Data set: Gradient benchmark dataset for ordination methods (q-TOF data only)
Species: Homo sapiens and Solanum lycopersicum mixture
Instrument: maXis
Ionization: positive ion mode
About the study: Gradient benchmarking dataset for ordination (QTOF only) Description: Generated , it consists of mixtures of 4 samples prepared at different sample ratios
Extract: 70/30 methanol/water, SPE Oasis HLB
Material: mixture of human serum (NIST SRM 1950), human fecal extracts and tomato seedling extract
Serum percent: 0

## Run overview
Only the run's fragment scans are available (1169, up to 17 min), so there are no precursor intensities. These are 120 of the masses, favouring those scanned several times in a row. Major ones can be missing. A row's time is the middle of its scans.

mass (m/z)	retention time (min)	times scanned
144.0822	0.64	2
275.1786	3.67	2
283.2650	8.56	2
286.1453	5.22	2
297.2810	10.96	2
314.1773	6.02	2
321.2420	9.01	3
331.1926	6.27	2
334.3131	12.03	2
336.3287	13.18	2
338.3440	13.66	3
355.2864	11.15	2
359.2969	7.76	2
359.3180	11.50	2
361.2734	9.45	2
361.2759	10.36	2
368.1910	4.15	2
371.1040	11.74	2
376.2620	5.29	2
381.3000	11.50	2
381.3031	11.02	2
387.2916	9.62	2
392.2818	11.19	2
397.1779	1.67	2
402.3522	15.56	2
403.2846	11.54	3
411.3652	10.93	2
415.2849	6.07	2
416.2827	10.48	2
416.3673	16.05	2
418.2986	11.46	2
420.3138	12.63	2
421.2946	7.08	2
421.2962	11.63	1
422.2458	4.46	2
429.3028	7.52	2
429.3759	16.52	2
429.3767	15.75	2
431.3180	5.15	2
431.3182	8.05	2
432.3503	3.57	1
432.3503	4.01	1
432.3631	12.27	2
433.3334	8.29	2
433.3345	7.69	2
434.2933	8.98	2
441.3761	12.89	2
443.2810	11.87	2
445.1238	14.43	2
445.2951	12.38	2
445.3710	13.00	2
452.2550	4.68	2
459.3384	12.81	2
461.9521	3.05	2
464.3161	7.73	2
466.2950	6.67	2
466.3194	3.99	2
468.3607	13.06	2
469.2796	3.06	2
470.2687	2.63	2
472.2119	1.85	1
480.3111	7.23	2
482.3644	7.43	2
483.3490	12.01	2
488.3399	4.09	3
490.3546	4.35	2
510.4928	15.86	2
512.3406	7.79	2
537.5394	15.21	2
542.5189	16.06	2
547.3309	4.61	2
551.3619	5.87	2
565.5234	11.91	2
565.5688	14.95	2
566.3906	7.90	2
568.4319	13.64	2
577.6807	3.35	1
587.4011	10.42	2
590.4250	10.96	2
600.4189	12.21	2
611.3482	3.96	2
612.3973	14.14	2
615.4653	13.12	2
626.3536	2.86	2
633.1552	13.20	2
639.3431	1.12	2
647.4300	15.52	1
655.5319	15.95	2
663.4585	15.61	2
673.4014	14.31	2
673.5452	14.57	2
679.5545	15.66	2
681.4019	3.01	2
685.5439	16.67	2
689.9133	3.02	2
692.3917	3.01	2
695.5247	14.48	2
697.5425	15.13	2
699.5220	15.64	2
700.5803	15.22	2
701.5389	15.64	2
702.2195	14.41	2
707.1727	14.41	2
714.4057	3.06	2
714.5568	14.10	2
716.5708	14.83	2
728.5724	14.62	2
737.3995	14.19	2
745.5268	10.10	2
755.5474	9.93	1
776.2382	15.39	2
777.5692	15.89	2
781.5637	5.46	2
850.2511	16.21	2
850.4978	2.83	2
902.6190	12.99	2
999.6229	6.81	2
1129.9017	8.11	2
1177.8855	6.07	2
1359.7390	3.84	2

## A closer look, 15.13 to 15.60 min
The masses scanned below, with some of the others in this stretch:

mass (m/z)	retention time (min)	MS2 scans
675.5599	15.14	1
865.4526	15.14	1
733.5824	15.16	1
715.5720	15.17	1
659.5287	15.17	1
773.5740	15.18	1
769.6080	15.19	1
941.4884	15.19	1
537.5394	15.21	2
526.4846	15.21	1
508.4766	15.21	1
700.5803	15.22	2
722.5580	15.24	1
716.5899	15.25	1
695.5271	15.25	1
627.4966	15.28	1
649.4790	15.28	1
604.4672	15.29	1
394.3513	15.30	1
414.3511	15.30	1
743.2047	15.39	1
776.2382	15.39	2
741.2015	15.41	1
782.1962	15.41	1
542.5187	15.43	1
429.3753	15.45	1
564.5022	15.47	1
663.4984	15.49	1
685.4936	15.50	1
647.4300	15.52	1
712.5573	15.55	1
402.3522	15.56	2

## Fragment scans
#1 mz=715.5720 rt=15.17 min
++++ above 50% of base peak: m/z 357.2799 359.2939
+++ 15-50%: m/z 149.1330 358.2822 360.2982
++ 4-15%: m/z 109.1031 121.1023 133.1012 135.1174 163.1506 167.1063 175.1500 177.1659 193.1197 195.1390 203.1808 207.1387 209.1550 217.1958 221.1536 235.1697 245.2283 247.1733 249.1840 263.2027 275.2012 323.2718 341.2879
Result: By mass alone: 149.1330 C11H17+, 135.1174 C10H15+, 133.1012 C10H13+. No confident formula. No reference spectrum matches.

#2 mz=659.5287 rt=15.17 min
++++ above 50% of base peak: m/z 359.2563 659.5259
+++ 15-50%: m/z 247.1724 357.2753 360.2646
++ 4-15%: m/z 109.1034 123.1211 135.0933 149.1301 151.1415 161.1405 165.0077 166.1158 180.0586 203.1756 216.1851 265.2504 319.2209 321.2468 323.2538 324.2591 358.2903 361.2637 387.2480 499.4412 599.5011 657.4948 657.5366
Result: Ion formula probably C41H71O6+. This scan alone may not settle the call.

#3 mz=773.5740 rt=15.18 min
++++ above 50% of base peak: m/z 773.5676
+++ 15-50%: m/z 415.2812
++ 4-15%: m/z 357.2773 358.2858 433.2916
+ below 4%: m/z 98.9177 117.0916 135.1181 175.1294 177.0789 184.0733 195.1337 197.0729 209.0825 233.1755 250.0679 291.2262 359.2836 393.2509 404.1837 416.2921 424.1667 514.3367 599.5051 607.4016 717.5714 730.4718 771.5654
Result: Ion formula probably C48H78NaO6+. This ion alone may not settle the call.
Peaks: 117.0916 C6H13O2+ | 233.1755 C12H25O4+ | 357.2773 C22H38NaO2+ | 415.2812 C24H40NaO4+ | 433.2916 C24H42NaO5+ | 599.5051 C39H67O4+ | 773.5676 precursor

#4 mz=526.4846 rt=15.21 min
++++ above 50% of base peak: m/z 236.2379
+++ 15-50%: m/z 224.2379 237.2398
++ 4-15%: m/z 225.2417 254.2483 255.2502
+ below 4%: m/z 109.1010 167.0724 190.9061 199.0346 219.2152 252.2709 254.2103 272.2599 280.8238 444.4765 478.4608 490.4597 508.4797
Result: Ion formula probably C32H64NO4+.
Peaks: 224.2379 C15H30N+ | 236.2379 C16H30N+ | 254.2483 C16H32NO+

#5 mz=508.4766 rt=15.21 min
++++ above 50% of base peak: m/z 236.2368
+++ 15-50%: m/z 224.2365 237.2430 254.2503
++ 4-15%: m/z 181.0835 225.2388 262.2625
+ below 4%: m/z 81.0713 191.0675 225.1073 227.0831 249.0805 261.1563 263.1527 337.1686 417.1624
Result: Ion formula probably C32H62NO3+. This ion alone may not settle the call.
Peaks: 224.2365 C15H30N+ | 236.2368 C16H30N+

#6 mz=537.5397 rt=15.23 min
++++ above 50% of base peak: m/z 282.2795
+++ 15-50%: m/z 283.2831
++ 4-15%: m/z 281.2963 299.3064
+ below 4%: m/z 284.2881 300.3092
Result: [M+H]+ of C34H68N2O2; a weak lead is N-[2-(hexadecanoylamino)ethyl]hexadecanamide, CCCCCCCCCCCCCCCC(=O)NCCNC(=O)CCCCCCCCCCCCCCC or something close to it. Likely class: Fatty Acyls.
Peaks: 281.2963 C18H37N2+ | 282.2795 C18H36NO+ | 299.3064 C18H39N2O+
Chance of each structure for C34H68N2O2 [M+H]+: N-[2-(hexadecanoylamino)ethyl]hexadecanamide, CCCCCCCCCCCCCCCC(=O)NCCNC(=O)CCCCCCCCCCCCCCC, p=0.50 | other, p=0.50

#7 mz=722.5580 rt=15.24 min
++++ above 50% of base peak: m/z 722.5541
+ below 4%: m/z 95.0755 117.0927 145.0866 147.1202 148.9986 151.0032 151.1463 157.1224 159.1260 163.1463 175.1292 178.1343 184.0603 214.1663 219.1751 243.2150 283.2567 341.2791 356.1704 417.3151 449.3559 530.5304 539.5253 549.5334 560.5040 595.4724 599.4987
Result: Probably HexCer 34:1;O2, C40H77NO8, as [M+Na]+. This ion alone may not settle the call.
Peaks: 145.0866 C7H13O3+ | 157.1224 C9H17O2+ | 184.0603 C8H10NO4+ | 219.1751 C15H23O+ | 599.4987 C37H68NaO4+ | 722.5541 precursor

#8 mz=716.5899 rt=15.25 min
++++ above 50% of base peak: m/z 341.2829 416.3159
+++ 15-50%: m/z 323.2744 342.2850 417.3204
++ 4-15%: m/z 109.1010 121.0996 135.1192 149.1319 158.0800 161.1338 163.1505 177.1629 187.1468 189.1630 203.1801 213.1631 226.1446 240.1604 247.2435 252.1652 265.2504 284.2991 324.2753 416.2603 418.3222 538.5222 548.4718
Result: Ion C44H78NO6+, likely [M+H]+ of C44H77NO6; structure open.
Peaks: 109.1010 C8H13+ | 149.1319 C11H17+ | 189.1630 C14H21+ | 203.1801 C15H23+ | 213.1631 C16H21+ | 226.1446 C12H20NO3+ | 240.1604 C13H22NO3+ | 247.2435 C18H31+ | 323.2744 C24H35+ | 341.2829 C24H37O+ | 416.3159 C26H42NO3+ | 538.5222 C34H68NO3+
Chance of each structure for C44H77NO6 [M+H]+: CCCCCCC(O)CCCCCCCCCCC(=O)OC1CCC2(C)C(CCC3C2CCC2(C)C(C(C)CCC(=O)NCC(=O)O)CCC32)C1 (in silico), p=0.17 | other, p=0.83

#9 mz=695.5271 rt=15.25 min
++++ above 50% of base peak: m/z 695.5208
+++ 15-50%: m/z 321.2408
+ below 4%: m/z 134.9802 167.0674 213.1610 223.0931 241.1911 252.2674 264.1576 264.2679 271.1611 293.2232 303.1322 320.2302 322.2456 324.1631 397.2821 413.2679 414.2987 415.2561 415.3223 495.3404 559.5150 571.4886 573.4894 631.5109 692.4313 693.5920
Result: [M+Na]+ of C42H72O6; a weak lead is CCCCCCCCC=CCCCCCCCC(=O)OC1CCC2(C)C(C1)CC(O)C1C2CC(O)C2(C)C(C(C)CCC(=O)O)CCC12 or something close to it. This ion alone may not settle the call.
Peaks: 321.2408 C18H34NaO3+ | 573.4894 C37H65O4+ | 695.5208 precursor

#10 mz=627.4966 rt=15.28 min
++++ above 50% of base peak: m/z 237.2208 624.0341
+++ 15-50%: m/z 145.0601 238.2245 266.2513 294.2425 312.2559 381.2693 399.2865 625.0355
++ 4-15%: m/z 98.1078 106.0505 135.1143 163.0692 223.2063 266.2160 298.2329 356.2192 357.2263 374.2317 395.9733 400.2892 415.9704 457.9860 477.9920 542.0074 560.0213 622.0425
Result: Ion formula probably C35H67N2O7+.

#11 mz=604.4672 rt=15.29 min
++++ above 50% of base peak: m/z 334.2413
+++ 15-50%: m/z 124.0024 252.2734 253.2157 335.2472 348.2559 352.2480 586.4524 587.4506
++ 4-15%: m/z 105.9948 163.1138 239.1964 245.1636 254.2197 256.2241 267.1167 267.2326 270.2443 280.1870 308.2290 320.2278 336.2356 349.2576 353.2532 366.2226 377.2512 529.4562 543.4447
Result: Ion C33H66NO6S+, likely [M+H]+ of C33H65NO6S; structure open. This scan alone may not settle the call.
Peaks: 253.2157 C16H29O2+ | 267.2326 C17H31O2+ | 270.2443 C16H32NO2+ | 334.2413 C17H36NO3S+ | 348.2559 C18H38NO3S+ | 543.4447 C32H63O4S+ | 586.4524 C33H64NO5S+

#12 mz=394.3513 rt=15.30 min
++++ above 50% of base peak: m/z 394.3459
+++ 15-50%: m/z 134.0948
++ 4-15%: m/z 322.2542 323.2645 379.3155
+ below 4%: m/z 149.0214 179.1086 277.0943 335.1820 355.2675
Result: Composition C28H44N+; not identified further. This scan alone may not settle the call.

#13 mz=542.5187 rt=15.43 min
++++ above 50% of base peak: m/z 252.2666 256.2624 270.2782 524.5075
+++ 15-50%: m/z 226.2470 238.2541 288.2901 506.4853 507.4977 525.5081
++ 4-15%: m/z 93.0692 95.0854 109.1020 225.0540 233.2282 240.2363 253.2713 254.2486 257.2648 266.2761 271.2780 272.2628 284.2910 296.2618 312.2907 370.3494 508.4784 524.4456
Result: Composition C33H68NO4+; not identified further. This scan alone may not settle the call.

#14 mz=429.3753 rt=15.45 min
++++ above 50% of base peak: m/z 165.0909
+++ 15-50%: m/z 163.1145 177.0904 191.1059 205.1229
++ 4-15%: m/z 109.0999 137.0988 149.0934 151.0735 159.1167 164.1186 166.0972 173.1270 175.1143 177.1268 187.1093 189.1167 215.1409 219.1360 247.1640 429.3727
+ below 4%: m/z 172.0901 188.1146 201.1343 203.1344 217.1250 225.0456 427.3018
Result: Composition C29H49O2+; not identified further. This scan alone may not settle the call.
Peaks: 159.1167 C12H15+ | 165.0909 C10H13O2+ | 177.0904 C11H13O2+ | 177.1268 C12H17O+ | 191.1059 C12H15O2+ | 205.1229 C13H17O2+ | 429.3727 precursor

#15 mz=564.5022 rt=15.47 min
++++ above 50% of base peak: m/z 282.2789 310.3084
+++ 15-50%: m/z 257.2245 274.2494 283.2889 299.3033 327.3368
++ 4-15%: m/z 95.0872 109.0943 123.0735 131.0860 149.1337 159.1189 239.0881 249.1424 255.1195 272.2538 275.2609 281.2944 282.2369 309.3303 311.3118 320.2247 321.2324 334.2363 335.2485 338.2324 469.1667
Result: Ion formula probably C35H66NO4+. This scan alone may not settle the call.

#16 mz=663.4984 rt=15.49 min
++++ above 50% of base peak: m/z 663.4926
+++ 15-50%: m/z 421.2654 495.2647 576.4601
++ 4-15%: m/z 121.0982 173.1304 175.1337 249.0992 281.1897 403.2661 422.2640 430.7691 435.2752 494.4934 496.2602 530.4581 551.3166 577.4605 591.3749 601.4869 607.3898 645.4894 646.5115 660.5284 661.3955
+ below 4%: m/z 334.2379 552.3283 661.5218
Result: Ion formula probably C36H68N2NaO7+. This scan alone may not settle the call.

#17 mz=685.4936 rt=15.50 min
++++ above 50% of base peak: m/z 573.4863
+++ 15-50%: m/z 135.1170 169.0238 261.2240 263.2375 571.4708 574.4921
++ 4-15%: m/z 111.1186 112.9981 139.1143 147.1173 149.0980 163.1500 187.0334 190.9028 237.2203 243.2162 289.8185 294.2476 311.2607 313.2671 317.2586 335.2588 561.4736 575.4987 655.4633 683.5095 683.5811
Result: By mass alone: 169.0238 C6H5N2O4+, 147.1173 C11H15+, 135.1170 C10H15+. No confident formula. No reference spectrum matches.

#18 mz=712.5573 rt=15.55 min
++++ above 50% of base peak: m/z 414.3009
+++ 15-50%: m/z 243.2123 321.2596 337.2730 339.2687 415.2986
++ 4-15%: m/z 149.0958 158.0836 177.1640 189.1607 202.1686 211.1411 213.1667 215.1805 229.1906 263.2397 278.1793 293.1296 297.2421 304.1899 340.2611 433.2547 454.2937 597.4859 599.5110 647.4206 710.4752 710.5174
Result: Ion formula probably C44H74NO6+.
Peaks: 149.0958 C10H13O+ | 177.1640 C13H21+ | 215.1805 C16H23+ | 243.2123 C18H27+ | 297.2421 C18H33O3+ | 304.1899 C18H26NO3+ | 321.2596 C24H33+ | 337.2730 C21H37O3+ | 339.2687 C24H35O+ | 414.3009 C26H40NO3+ | 454.2937 C28H40NO4+ | 597.4859 C39H65O4+

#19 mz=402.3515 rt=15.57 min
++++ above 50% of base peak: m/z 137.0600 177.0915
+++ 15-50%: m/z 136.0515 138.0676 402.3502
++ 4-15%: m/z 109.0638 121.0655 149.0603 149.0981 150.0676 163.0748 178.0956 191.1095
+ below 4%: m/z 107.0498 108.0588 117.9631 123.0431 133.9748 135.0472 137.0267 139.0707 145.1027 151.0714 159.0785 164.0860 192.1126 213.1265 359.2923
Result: By mass alone: 121.0655 C8H9O+. Formula candidates: C23H49NO2P+ 0.12. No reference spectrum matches.

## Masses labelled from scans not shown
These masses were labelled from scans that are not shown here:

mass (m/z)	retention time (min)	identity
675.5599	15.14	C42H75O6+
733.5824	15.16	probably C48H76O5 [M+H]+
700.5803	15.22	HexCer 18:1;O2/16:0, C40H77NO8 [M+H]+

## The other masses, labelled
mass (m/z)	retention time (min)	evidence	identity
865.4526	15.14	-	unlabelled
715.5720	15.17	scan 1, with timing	probably [M+H-H2O]+ of the molecule that gives 733.5824 (C48H76O5)
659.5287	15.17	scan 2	tentatively C41H71O6+
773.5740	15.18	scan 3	tentatively C48H78NaO6+
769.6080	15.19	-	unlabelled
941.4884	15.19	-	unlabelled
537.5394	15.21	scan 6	tentatively N-[2-(hexadecanoylamino)ethyl]hexadecanamide or an isomer, C34H68N2O2 [M+H]+, usually a lab contaminant
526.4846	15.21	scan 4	tentatively C32H64NO4+
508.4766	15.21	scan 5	tentatively C32H62NO3+
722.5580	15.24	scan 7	likely HexCer 34:1;O2, C40H77NO8 [M+Na]+
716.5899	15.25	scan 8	probably C44H77NO6 [M+H]+
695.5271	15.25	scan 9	tentatively CCCCCCCCC=CCCCCCCCC(=O)OC1CCC2(C)C(C1)CC(O)C1C2CC(O)C2(C)C(C(C)CCC(=O)O)CCC12 or an isomer, C42H72O6 [M+Na]+
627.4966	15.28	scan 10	tentatively C35H67N2O7+
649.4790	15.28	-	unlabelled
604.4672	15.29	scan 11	probably C33H65NO6S [M+H]+
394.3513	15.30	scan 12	probably C28H44N+
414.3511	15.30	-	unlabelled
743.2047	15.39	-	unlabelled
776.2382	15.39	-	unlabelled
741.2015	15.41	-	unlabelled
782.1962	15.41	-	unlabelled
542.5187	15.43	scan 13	probably C33H68NO4+
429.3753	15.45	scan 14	probably C29H49O2+
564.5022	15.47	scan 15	tentatively C35H66NO4+
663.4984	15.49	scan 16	tentatively C36H68N2NaO7+
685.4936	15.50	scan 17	unlabelled
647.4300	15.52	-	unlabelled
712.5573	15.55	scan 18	tentatively C44H74NO6+
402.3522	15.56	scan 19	unlabelled

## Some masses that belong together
- At 15.16 min, 2 masses probably come from one molecule, C48H76O5: 733.5824 [M+H]+ and 715.5720 [M+H-H2O]+.